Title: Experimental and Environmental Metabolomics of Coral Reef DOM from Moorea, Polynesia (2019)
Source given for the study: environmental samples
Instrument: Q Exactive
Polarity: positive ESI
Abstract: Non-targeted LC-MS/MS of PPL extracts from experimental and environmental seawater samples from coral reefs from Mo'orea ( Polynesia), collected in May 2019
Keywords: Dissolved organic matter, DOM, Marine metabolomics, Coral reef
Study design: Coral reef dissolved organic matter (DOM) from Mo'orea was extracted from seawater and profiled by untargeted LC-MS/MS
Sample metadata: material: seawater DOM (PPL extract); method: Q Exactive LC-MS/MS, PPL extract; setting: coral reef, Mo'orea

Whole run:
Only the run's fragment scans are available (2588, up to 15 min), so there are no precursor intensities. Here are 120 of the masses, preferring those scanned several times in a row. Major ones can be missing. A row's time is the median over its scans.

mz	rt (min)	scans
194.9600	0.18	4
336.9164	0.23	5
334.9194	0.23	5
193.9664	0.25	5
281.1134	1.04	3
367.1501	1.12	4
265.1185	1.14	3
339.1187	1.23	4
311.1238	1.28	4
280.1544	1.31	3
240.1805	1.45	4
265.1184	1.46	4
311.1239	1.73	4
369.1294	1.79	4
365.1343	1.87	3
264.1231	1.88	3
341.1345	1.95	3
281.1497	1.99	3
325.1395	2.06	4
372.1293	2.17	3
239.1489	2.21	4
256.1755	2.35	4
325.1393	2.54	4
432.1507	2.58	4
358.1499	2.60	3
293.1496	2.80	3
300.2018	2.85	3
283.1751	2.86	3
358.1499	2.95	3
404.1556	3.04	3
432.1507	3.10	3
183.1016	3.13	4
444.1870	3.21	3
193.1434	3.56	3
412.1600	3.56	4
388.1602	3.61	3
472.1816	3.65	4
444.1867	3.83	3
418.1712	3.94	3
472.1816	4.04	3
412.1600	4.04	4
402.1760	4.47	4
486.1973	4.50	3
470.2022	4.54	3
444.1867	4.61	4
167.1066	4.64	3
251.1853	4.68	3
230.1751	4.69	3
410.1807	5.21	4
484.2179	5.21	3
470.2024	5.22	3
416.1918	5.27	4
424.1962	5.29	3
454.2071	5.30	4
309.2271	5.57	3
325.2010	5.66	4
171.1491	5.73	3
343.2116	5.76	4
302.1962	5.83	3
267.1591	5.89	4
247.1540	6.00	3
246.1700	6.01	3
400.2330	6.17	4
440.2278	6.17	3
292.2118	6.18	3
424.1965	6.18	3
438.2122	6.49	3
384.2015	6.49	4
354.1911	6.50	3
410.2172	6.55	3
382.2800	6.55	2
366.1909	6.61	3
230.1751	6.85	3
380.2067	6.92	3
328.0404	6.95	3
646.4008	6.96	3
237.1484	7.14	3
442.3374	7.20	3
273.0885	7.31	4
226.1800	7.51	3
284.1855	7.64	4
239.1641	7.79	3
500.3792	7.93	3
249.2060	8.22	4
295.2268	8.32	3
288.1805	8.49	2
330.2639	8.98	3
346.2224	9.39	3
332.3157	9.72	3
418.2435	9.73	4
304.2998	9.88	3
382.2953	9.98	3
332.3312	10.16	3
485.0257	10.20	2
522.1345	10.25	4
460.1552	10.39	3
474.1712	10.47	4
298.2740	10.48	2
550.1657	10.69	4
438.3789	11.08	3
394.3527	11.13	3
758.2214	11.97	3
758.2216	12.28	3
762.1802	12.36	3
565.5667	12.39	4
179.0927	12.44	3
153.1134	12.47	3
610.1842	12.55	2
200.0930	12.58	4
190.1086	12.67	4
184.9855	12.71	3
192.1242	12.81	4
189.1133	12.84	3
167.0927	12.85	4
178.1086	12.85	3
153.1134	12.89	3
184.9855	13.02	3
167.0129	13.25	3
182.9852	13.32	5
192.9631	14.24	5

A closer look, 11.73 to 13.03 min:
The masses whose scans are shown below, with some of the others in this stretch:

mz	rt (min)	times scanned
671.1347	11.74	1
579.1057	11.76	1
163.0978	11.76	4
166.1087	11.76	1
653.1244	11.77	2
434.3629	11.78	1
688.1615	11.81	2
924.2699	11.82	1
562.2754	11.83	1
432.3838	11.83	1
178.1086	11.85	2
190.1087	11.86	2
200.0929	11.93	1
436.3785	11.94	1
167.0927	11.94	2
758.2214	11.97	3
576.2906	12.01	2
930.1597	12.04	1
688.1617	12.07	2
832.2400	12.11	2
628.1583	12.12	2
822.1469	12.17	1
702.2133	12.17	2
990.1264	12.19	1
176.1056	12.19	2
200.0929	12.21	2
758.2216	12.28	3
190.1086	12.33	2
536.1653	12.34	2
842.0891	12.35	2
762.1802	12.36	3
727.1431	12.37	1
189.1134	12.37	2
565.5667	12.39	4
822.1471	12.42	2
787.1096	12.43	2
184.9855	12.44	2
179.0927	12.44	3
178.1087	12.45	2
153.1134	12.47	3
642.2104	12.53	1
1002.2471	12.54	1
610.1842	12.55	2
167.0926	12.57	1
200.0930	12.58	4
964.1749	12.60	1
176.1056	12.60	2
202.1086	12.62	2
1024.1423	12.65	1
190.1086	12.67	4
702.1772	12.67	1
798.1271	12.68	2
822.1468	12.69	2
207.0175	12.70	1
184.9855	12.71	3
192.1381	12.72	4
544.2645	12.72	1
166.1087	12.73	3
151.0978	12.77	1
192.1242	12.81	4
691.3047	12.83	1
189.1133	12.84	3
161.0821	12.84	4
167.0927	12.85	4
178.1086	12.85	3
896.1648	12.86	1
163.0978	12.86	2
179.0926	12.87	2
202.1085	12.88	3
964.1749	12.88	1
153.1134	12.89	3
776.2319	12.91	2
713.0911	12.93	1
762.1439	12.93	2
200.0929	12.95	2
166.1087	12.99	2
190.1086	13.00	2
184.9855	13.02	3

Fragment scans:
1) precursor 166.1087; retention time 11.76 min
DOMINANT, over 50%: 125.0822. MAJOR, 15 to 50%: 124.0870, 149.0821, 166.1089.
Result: The ion is C7H12N5+. Estimated probability 1.00.
Assigned peaks: m/z 166.1089 C7H12N5+ (precursor); m/z 149.0821 C7H9N4+; m/z 125.0822 C5H9N4+; m/z 124.0870 C6H10N3+

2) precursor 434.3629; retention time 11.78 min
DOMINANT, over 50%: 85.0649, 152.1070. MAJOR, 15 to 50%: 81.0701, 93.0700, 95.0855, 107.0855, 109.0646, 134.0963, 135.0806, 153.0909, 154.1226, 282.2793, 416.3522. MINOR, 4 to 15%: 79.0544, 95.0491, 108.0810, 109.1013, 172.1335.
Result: Likely formula C27H47NO3 ([M+H]+, ion C27H48NO3+). Estimated probability 0.86.
Assigned peaks: m/z 416.3522 C27H46NO2+; m/z 282.2793 C18H36NO+; m/z 172.1335 C9H18NO2+; m/z 154.1226 C9H16NO+; m/z 153.0909 C9H13O2+; m/z 152.1070 C9H14NO+; m/z 135.0806 C9H11O+; m/z 134.0963 C9H12N+; m/z 109.1013 C8H13+; m/z 109.0646 C7H9O+; m/z 108.0810 C7H10N+; m/z 107.0855 C8H11+; m/z 95.0855 C7H11+; m/z 95.0491 C6H7O+; m/z 93.0700 C7H9+; m/z 85.0649 C5H9O+; m/z 81.0701 C6H9+; m/z 79.0544 C6H7+

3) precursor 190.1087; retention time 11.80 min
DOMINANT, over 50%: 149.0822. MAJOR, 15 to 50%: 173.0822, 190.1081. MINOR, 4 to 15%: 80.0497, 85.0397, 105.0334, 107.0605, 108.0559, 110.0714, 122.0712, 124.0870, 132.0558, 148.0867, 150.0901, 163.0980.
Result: The ion is C9H12N5+. Estimated probability 0.99.
Assigned peaks: m/z 190.1081 C9H12N5+ (precursor); m/z 173.0822 C9H9N4+; m/z 163.0980 C8H11N4+; m/z 149.0822 C7H9N4+; m/z 148.0867 C8H10N3+; m/z 132.0558 C7H6N3+; m/z 124.0870 C6H10N3+; m/z 122.0712 C6H8N3+; m/z 110.0714 C5H8N3+; m/z 108.0559 C5H6N3+; m/z 107.0605 C6H7N2+; m/z 80.0497 C5H6N+

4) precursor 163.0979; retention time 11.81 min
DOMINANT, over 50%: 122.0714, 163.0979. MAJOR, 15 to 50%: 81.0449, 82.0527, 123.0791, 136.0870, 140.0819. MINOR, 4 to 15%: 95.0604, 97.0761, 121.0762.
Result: The ion is C8H11N4+. Estimated probability 1.00.
Assigned peaks: m/z 163.0979 C8H11N4+ (precursor); m/z 136.0870 C7H10N3+; m/z 123.0791 C6H9N3+•; m/z 122.0714 C6H8N3+; m/z 121.0762 C7H9N2+; m/z 97.0761 C5H9N2+; m/z 95.0604 C5H7N2+; m/z 81.0449 C4H5N2+

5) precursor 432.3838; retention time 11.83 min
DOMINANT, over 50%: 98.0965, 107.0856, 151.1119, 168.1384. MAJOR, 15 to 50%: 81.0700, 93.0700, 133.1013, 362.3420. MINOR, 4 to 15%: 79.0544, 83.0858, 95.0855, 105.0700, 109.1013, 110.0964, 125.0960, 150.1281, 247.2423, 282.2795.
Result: Likely formula C28H49NO2 ([M+H]+, ion C28H50NO2+). Estimated probability 0.76.
Assigned peaks: m/z 362.3420 C24H44NO+; m/z 282.2795 C18H36NO+; m/z 247.2423 C18H31+; m/z 168.1384 C10H18NO+; m/z 151.1119 C10H15O+; m/z 150.1281 C10H16N+; m/z 133.1013 C10H13+; m/z 125.0960 C8H13O+; m/z 110.0964 C7H12N+; m/z 109.1013 C8H13+; m/z 107.0856 C8H11+; m/z 105.0700 C8H9+; m/z 98.0965 C6H12N+; m/z 95.0855 C7H11+; m/z 93.0700 C7H9+; m/z 83.0858 C6H11+; m/z 81.0700 C6H9+; m/z 79.0544 C6H7+

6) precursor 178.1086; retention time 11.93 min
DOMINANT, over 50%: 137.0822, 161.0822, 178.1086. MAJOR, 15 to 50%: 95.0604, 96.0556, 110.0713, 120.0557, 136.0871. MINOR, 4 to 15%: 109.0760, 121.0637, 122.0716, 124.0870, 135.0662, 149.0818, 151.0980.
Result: The ion is C8H12N5+. Estimated probability 1.00.
Assigned peaks: m/z 178.1086 C8H12N5+ (precursor); m/z 161.0822 C8H9N4+; m/z 151.0980 C7H11N4+; m/z 149.0818 C7H9N4+; m/z 137.0822 C6H9N4+; m/z 136.0871 C7H10N3+; m/z 135.0662 C6H7N4+; m/z 124.0870 C6H10N3+; m/z 122.0716 C6H8N3+; m/z 120.0557 C6H6N3+; m/z 110.0713 C5H8N3+; m/z 109.0760 C6H9N2+; m/z 96.0556 C4H6N3+; m/z 95.0604 C5H7N2+

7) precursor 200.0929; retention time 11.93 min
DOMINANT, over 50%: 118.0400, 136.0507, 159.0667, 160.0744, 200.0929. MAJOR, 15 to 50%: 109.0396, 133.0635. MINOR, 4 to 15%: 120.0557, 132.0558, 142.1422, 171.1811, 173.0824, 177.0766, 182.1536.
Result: The ion is C10H10N5+. Estimated probability 0.93.
Assigned peaks: m/z 200.0929 C10H10N5+ (precursor); m/z 173.0824 C9H9N4+; m/z 160.0744 C8H8N4+•; m/z 159.0667 C8H7N4+; m/z 133.0635 C7H7N3+•; m/z 132.0558 C7H6N3+; m/z 120.0557 C6H6N3+; m/z 118.0400 C6H4N3+

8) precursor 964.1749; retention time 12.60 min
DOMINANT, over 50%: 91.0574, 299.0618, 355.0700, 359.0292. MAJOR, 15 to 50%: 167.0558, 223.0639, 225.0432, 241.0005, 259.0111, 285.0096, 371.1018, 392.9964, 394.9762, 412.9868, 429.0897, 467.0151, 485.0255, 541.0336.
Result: Reads as siloxane background ion. Estimated probability 0.95.

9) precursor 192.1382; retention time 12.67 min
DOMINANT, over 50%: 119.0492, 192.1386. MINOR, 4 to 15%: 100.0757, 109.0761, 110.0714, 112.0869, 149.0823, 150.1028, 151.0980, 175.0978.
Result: The ion is C12H18NO+. Estimated probability 1.00.
Assigned peaks: m/z 192.1386 C12H18NO+ (precursor); m/z 119.0492 C8H7O+; m/z 100.0757 C5H10NO+

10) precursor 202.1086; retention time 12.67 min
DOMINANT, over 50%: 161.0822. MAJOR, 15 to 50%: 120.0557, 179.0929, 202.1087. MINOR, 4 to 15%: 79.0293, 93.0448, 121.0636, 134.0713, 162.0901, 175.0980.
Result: The ion is C10H12N5+. Estimated probability 0.99.
Assigned peaks: m/z 202.1087 C10H12N5+ (precursor); m/z 175.0980 C9H11N4+; m/z 161.0822 C8H9N4+; m/z 134.0713 C7H8N3+; m/z 120.0557 C6H6N3+; m/z 93.0448 C5H5N2+; m/z 79.0293 C4H3N2+

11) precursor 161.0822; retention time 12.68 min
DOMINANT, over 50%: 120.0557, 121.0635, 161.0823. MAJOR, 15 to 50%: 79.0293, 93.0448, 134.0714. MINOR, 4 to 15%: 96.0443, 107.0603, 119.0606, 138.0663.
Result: The ion is C8H9N4+. Estimated probability 1.00.
Assigned peaks: m/z 161.0823 C8H9N4+ (precursor); m/z 134.0714 C7H8N3+; m/z 121.0635 C6H7N3+•; m/z 120.0557 C6H6N3+; m/z 119.0606 C7H7N2+; m/z 107.0603 C6H7N2+; m/z 93.0448 C5H5N2+; m/z 79.0293 C4H3N2+

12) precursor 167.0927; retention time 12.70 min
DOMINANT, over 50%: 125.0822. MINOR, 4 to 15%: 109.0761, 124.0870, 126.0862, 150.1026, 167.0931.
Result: Likely formula C7H10N4O ([M+H]+, ion C7H11N4O+). Estimated probability 0.94.
Assigned peaks: m/z 167.0931 C7H11N4O+ (precursor); m/z 125.0822 C5H9N4+; m/z 124.0870 C6H10N3+; m/z 109.0761 C6H9N2+
Possible structures for C7H10N4O [M+H]+ (probability): 6% CC(=O)Nc1nc(C)nc(C)n1 (in silico); 5% CC(=O)Nc1nnc(C)c(C)n1 (in silico); 4% N-[6-(methylamino)pyrimidin-4-yl]acetamide, CNc1cc(NC(C)=O)ncn1; 85% none of these

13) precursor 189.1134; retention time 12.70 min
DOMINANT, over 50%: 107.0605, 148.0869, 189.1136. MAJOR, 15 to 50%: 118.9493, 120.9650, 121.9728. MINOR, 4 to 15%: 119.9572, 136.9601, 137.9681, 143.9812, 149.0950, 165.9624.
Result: The ion is C10H13N4+. Estimated probability 1.00.
Assigned peaks: m/z 189.1136 C10H13N4+ (precursor); m/z 148.0869 C8H10N3+; m/z 107.0605 C6H7N2+

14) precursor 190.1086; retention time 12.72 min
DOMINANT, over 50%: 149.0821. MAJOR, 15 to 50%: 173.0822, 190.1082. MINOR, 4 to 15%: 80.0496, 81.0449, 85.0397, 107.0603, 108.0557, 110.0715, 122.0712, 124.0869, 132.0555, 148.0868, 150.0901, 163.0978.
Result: The ion is C9H12N5+. Estimated probability 0.99.
Assigned peaks: m/z 190.1082 C9H12N5+ (precursor); m/z 173.0822 C9H9N4+; m/z 163.0978 C8H11N4+; m/z 150.0901 C7H10N4+•; m/z 149.0821 C7H9N4+; m/z 148.0868 C8H10N3+; m/z 132.0555 C7H6N3+; m/z 124.0869 C6H10N3+; m/z 122.0712 C6H8N3+; m/z 110.0715 C5H8N3+; m/z 108.0557 C5H6N3+; m/z 107.0603 C6H7N2+; m/z 81.0449 C4H5N2+; m/z 80.0496 C5H6N+

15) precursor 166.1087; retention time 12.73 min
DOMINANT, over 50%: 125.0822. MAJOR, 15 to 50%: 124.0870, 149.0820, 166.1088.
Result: The ion is C7H12N5+. Estimated probability 1.00.
Assigned peaks: m/z 166.1088 C7H12N5+ (precursor); m/z 149.0820 C7H9N4+; m/z 125.0822 C5H9N4+; m/z 124.0870 C6H10N3+

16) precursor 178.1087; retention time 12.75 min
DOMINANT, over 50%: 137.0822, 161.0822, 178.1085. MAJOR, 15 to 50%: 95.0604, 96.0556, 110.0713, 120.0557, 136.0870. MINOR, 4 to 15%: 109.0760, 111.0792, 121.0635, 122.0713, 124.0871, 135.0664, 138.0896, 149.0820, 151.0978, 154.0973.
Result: The ion is C8H12N5+. Estimated probability 1.00.
Assigned peaks: m/z 178.1085 C8H12N5+ (precursor); m/z 161.0822 C8H9N4+; m/z 151.0978 C7H11N4+; m/z 149.0820 C7H9N4+; m/z 137.0822 C6H9N4+; m/z 136.0870 C7H10N3+; m/z 135.0664 C6H7N4+; m/z 124.0871 C6H10N3+; m/z 122.0713 C6H8N3+; m/z 120.0557 C6H6N3+; m/z 110.0713 C5H8N3+; m/z 109.0760 C6H9N2+; m/z 96.0556 C4H6N3+; m/z 95.0604 C5H7N2+

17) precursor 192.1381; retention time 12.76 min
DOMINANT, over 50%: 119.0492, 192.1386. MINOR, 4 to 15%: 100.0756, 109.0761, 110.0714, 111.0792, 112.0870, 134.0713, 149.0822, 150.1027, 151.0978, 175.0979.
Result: The ion is C12H18NO+. Estimated probability 1.00. Class: Benzene and substituted derivatives.
Assigned peaks: m/z 192.1386 C12H18NO+ (precursor); m/z 119.0492 C8H7O+; m/z 100.0756 C5H10NO+

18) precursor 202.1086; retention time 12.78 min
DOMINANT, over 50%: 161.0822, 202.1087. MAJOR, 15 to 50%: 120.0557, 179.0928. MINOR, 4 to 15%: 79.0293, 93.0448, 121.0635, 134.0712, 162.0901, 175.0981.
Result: The ion is C10H12N5+. Estimated probability 0.99.
Assigned peaks: m/z 202.1087 C10H12N5+ (precursor); m/z 175.0981 C9H11N4+; m/z 161.0822 C8H9N4+; m/z 134.0712 C7H8N3+; m/z 120.0557 C6H6N3+; m/z 93.0448 C5H5N2+; m/z 79.0293 C4H3N2+

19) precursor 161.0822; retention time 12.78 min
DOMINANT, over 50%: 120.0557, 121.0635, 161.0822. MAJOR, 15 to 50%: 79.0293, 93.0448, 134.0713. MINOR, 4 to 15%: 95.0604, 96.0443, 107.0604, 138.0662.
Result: The ion is C8H9N4+. Estimated probability 1.00.
Assigned peaks: m/z 161.0822 C8H9N4+ (precursor); m/z 134.0713 C7H8N3+; m/z 121.0635 C6H7N3+•; m/z 120.0557 C6H6N3+; m/z 107.0604 C6H7N2+; m/z 95.0604 C5H7N2+; m/z 93.0448 C5H5N2+; m/z 79.0293 C4H3N2+

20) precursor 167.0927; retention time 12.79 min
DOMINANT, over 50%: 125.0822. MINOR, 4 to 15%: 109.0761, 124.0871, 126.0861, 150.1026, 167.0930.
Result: Likely formula C7H10N4O ([M+H]+, ion C7H11N4O+). Estimated probability 0.94. Class: Organonitrogen compounds.
Assigned peaks: m/z 167.0930 C7H11N4O+ (precursor); m/z 125.0822 C5H9N4+; m/z 124.0871 C6H10N3+; m/z 109.0761 C6H9N2+
Possible structures for C7H10N4O [M+H]+ (probability): 6% CC(=O)Nc1nc(C)nc(C)n1 (in silico); 5% CC(=O)Nc1nnc(C)c(C)n1 (in silico); 4% N-[6-(methylamino)pyrimidin-4-yl]acetamide, CNc1cc(NC(C)=O)ncn1; 85% none of these

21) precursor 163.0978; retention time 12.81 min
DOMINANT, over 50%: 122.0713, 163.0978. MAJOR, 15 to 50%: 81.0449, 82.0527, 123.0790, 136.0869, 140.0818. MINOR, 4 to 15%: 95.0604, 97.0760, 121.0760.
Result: The ion is C8H11N4+. Estimated probability 1.00.
Assigned peaks: m/z 163.0978 C8H11N4+ (precursor); m/z 136.0869 C7H10N3+; m/z 123.0790 C6H9N3+•; m/z 122.0713 C6H8N3+; m/z 121.0760 C7H9N2+; m/z 97.0760 C5H9N2+; m/z 95.0604 C5H7N2+; m/z 81.0449 C4H5N2+

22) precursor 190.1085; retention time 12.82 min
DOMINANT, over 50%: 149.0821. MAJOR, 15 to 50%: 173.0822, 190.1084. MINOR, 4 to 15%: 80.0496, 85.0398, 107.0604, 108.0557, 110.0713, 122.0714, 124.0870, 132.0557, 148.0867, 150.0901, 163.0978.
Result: The ion is C9H12N5+. Estimated probability 0.99.
Assigned peaks: m/z 190.1084 C9H12N5+ (precursor); m/z 173.0822 C9H9N4+; m/z 163.0978 C8H11N4+; m/z 150.0901 C7H10N4+•; m/z 149.0821 C7H9N4+; m/z 148.0867 C8H10N3+; m/z 132.0557 C7H6N3+; m/z 124.0870 C6H10N3+; m/z 122.0714 C6H8N3+; m/z 110.0713 C5H8N3+; m/z 108.0557 C5H6N3+; m/z 107.0604 C6H7N2+; m/z 80.0496 C5H6N+

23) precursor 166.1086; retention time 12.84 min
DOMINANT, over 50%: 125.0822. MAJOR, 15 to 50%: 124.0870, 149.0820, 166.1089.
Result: The ion is C7H12N5+. Estimated probability 1.00.
Assigned peaks: m/z 166.1089 C7H12N5+ (precursor); m/z 149.0820 C7H9N4+; m/z 125.0822 C5H9N4+; m/z 124.0870 C6H10N3+

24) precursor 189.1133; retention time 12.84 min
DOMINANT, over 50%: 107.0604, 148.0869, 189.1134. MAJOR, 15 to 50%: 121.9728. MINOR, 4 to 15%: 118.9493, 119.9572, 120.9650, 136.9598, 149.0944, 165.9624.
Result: The ion is C10H13N4+. Estimated probability 1.00.
Assigned peaks: m/z 189.1134 C10H13N4+ (precursor); m/z 148.0869 C8H10N3+; m/z 107.0604 C6H7N2+

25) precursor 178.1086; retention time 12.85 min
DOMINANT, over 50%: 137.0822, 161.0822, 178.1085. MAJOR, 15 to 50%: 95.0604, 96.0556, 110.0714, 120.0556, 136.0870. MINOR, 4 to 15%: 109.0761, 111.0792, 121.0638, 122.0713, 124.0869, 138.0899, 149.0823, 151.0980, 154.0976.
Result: The ion is C8H12N5+. Estimated probability 1.00.
Assigned peaks: m/z 178.1085 C8H12N5+ (precursor); m/z 161.0822 C8H9N4+; m/z 151.0980 C7H11N4+; m/z 149.0823 C7H9N4+; m/z 137.0822 C6H9N4+; m/z 136.0870 C7H10N3+; m/z 124.0869 C6H10N3+; m/z 122.0713 C6H8N3+; m/z 120.0556 C6H6N3+; m/z 110.0714 C5H8N3+; m/z 109.0761 C6H9N2+; m/z 96.0556 C4H6N3+; m/z 95.0604 C5H7N2+

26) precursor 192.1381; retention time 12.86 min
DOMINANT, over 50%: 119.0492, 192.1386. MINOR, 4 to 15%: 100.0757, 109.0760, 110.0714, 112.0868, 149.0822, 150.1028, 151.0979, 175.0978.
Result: The ion is C12H18NO+. Estimated probability 1.00.
Assigned peaks: m/z 192.1386 C12H18NO+ (precursor); m/z 119.0492 C8H7O+; m/z 100.0757 C5H10NO+

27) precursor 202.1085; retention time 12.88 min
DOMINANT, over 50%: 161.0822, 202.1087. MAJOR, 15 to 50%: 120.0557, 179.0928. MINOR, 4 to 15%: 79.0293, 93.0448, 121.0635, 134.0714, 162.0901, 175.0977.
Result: The ion is C10H12N5+. Estimated probability 0.99.
Assigned peaks: m/z 202.1087 C10H12N5+ (precursor); m/z 175.0977 C9H11N4+; m/z 161.0822 C8H9N4+; m/z 134.0714 C7H8N3+; m/z 120.0557 C6H6N3+; m/z 93.0448 C5H5N2+; m/z 79.0293 C4H3N2+

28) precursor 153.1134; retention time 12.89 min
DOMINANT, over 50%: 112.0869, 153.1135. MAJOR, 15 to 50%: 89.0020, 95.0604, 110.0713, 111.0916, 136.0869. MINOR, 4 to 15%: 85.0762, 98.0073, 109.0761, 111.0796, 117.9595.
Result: The ion is C7H13N4+. Estimated probability 1.00.
Assigned peaks: m/z 153.1135 C7H13N4+ (precursor); m/z 136.0869 C7H10N3+; m/z 112.0869 C5H10N3+; m/z 111.0916 C6H11N2+; m/z 110.0713 C5H8N3+; m/z 109.0761 C6H9N2+; m/z 95.0604 C5H7N2+; m/z 85.0762 C4H9N2+

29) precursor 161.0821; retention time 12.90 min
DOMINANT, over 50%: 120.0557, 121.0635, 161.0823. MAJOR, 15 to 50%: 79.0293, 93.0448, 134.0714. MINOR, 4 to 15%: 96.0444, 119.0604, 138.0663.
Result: The ion is C8H9N4+. Estimated probability 1.00.
Assigned peaks: m/z 161.0823 C8H9N4+ (precursor); m/z 134.0714 C7H8N3+; m/z 121.0635 C6H7N3+•; m/z 120.0557 C6H6N3+; m/z 119.0604 C7H7N2+; m/z 93.0448 C5H5N2+; m/z 79.0293 C4H3N2+

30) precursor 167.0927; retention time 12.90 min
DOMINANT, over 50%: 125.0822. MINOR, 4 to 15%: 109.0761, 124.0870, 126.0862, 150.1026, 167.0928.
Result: Likely formula C7H10N4O ([M+H]+, ion C7H11N4O+). Estimated probability 0.95. Class: Organonitrogen compounds.
Assigned peaks: m/z 167.0928 C7H11N4O+ (precursor); m/z 125.0822 C5H9N4+; m/z 124.0870 C6H10N3+; m/z 109.0761 C6H9N2+
Possible structures for C7H10N4O [M+H]+ (probability): 6% CC(=O)Nc1nc(C)nc(C)n1 (in silico); 5% CC(=O)Nc1nnc(C)c(C)n1 (in silico); 4% N-[6-(methylamino)pyrimidin-4-yl]acetamide, CNc1cc(NC(C)=O)ncn1; 85% none of these

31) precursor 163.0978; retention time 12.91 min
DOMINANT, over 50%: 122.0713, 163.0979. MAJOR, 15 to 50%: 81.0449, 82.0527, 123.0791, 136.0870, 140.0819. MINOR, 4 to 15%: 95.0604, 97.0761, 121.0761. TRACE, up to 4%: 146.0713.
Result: The ion is C8H11N4+. Estimated probability 1.00.
Assigned peaks: m/z 163.0979 C8H11N4+ (precursor); m/z 146.0713 C8H8N3+; m/z 136.0870 C7H10N3+; m/z 123.0791 C6H9N3+•; m/z 122.0713 C6H8N3+; m/z 121.0761 C7H9N2+; m/z 97.0761 C5H9N2+; m/z 95.0604 C5H7N2+; m/z 81.0449 C4H5N2+

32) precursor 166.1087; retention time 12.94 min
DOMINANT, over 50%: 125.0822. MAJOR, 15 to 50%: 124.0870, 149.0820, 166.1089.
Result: The ion is C7H12N5+. Estimated probability 1.00.
Assigned peaks: m/z 166.1089 C7H12N5+ (precursor); m/z 149.0820 C7H9N4+; m/z 125.0822 C5H9N4+; m/z 124.0870 C6H10N3+

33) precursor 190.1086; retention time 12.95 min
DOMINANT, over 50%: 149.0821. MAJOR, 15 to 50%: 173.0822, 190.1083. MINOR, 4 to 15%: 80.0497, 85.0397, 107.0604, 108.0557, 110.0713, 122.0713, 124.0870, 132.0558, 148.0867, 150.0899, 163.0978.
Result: The ion is C9H12N5+. Estimated probability 0.99.
Assigned peaks: m/z 190.1083 C9H12N5+ (precursor); m/z 173.0822 C9H9N4+; m/z 163.0978 C8H11N4+; m/z 149.0821 C7H9N4+; m/z 148.0867 C8H10N3+; m/z 132.0558 C7H6N3+; m/z 124.0870 C6H10N3+; m/z 122.0713 C6H8N3+; m/z 110.0713 C5H8N3+; m/z 108.0557 C5H6N3+; m/z 107.0604 C6H7N2+; m/z 80.0497 C5H6N+

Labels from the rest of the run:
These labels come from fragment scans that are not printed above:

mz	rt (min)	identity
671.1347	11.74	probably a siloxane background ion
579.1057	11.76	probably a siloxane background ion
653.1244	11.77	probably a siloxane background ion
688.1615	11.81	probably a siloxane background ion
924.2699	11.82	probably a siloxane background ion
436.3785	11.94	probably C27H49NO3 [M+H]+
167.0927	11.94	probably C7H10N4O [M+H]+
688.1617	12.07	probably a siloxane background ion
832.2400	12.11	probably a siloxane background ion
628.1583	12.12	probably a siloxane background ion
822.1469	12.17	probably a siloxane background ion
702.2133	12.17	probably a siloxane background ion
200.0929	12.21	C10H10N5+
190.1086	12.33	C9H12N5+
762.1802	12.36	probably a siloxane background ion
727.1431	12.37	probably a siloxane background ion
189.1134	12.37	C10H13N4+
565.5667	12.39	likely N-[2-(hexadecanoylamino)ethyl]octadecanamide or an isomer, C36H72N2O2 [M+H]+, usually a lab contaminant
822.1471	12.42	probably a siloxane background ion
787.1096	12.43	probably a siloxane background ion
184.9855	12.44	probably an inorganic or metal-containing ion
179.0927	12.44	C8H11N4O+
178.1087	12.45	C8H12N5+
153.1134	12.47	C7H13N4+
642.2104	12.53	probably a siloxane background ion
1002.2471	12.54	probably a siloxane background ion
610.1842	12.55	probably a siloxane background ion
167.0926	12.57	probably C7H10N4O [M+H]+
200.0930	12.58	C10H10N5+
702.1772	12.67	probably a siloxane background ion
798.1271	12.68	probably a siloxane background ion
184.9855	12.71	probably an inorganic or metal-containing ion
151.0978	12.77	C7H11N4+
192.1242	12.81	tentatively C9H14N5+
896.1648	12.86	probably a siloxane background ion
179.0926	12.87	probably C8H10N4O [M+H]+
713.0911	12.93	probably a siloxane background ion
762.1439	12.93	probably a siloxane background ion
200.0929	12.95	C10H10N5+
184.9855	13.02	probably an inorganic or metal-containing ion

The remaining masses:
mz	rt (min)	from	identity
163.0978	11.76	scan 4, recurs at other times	C8H11N4+ (perhaps background, or a peak's tail)
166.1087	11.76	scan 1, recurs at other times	C7H12N5+ (perhaps background, or a peak's tail)
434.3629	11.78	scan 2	probably C27H47NO3 [M+H]+
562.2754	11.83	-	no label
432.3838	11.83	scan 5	probably C28H49NO2 [M+H]+
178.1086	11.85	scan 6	C8H12N5+
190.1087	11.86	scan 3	C9H12N5+
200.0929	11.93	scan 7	C10H10N5+
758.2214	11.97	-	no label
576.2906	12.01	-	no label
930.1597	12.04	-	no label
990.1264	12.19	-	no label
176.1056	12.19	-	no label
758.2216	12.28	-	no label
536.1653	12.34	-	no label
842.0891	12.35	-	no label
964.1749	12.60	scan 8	probably a siloxane background ion
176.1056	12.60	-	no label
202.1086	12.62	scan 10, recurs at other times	C10H12N5+ (perhaps background, or a peak's tail)
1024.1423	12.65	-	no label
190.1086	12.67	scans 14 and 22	C9H12N5+
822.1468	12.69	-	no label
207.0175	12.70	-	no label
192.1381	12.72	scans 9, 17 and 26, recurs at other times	C12H18NO+ (perhaps background, or a peak's tail)
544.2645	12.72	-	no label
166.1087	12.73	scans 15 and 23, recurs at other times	C7H12N5+ (perhaps background, or a peak's tail)
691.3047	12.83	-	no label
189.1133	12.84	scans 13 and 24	C10H13N4+
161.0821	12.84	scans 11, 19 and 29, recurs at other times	C8H9N4+ (perhaps background, or a peak's tail)
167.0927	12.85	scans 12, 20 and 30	probably C7H10N4O [M+H]+
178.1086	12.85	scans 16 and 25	C8H12N5+
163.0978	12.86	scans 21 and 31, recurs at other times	C8H11N4+ (perhaps background, or a peak's tail)
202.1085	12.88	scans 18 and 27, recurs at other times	C10H12N5+ (perhaps background, or a peak's tail)
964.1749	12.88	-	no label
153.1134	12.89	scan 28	C7H13N4+
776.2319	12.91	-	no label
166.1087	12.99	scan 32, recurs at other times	C7H12N5+ (perhaps background, or a peak's tail)
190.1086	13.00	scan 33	C9H12N5+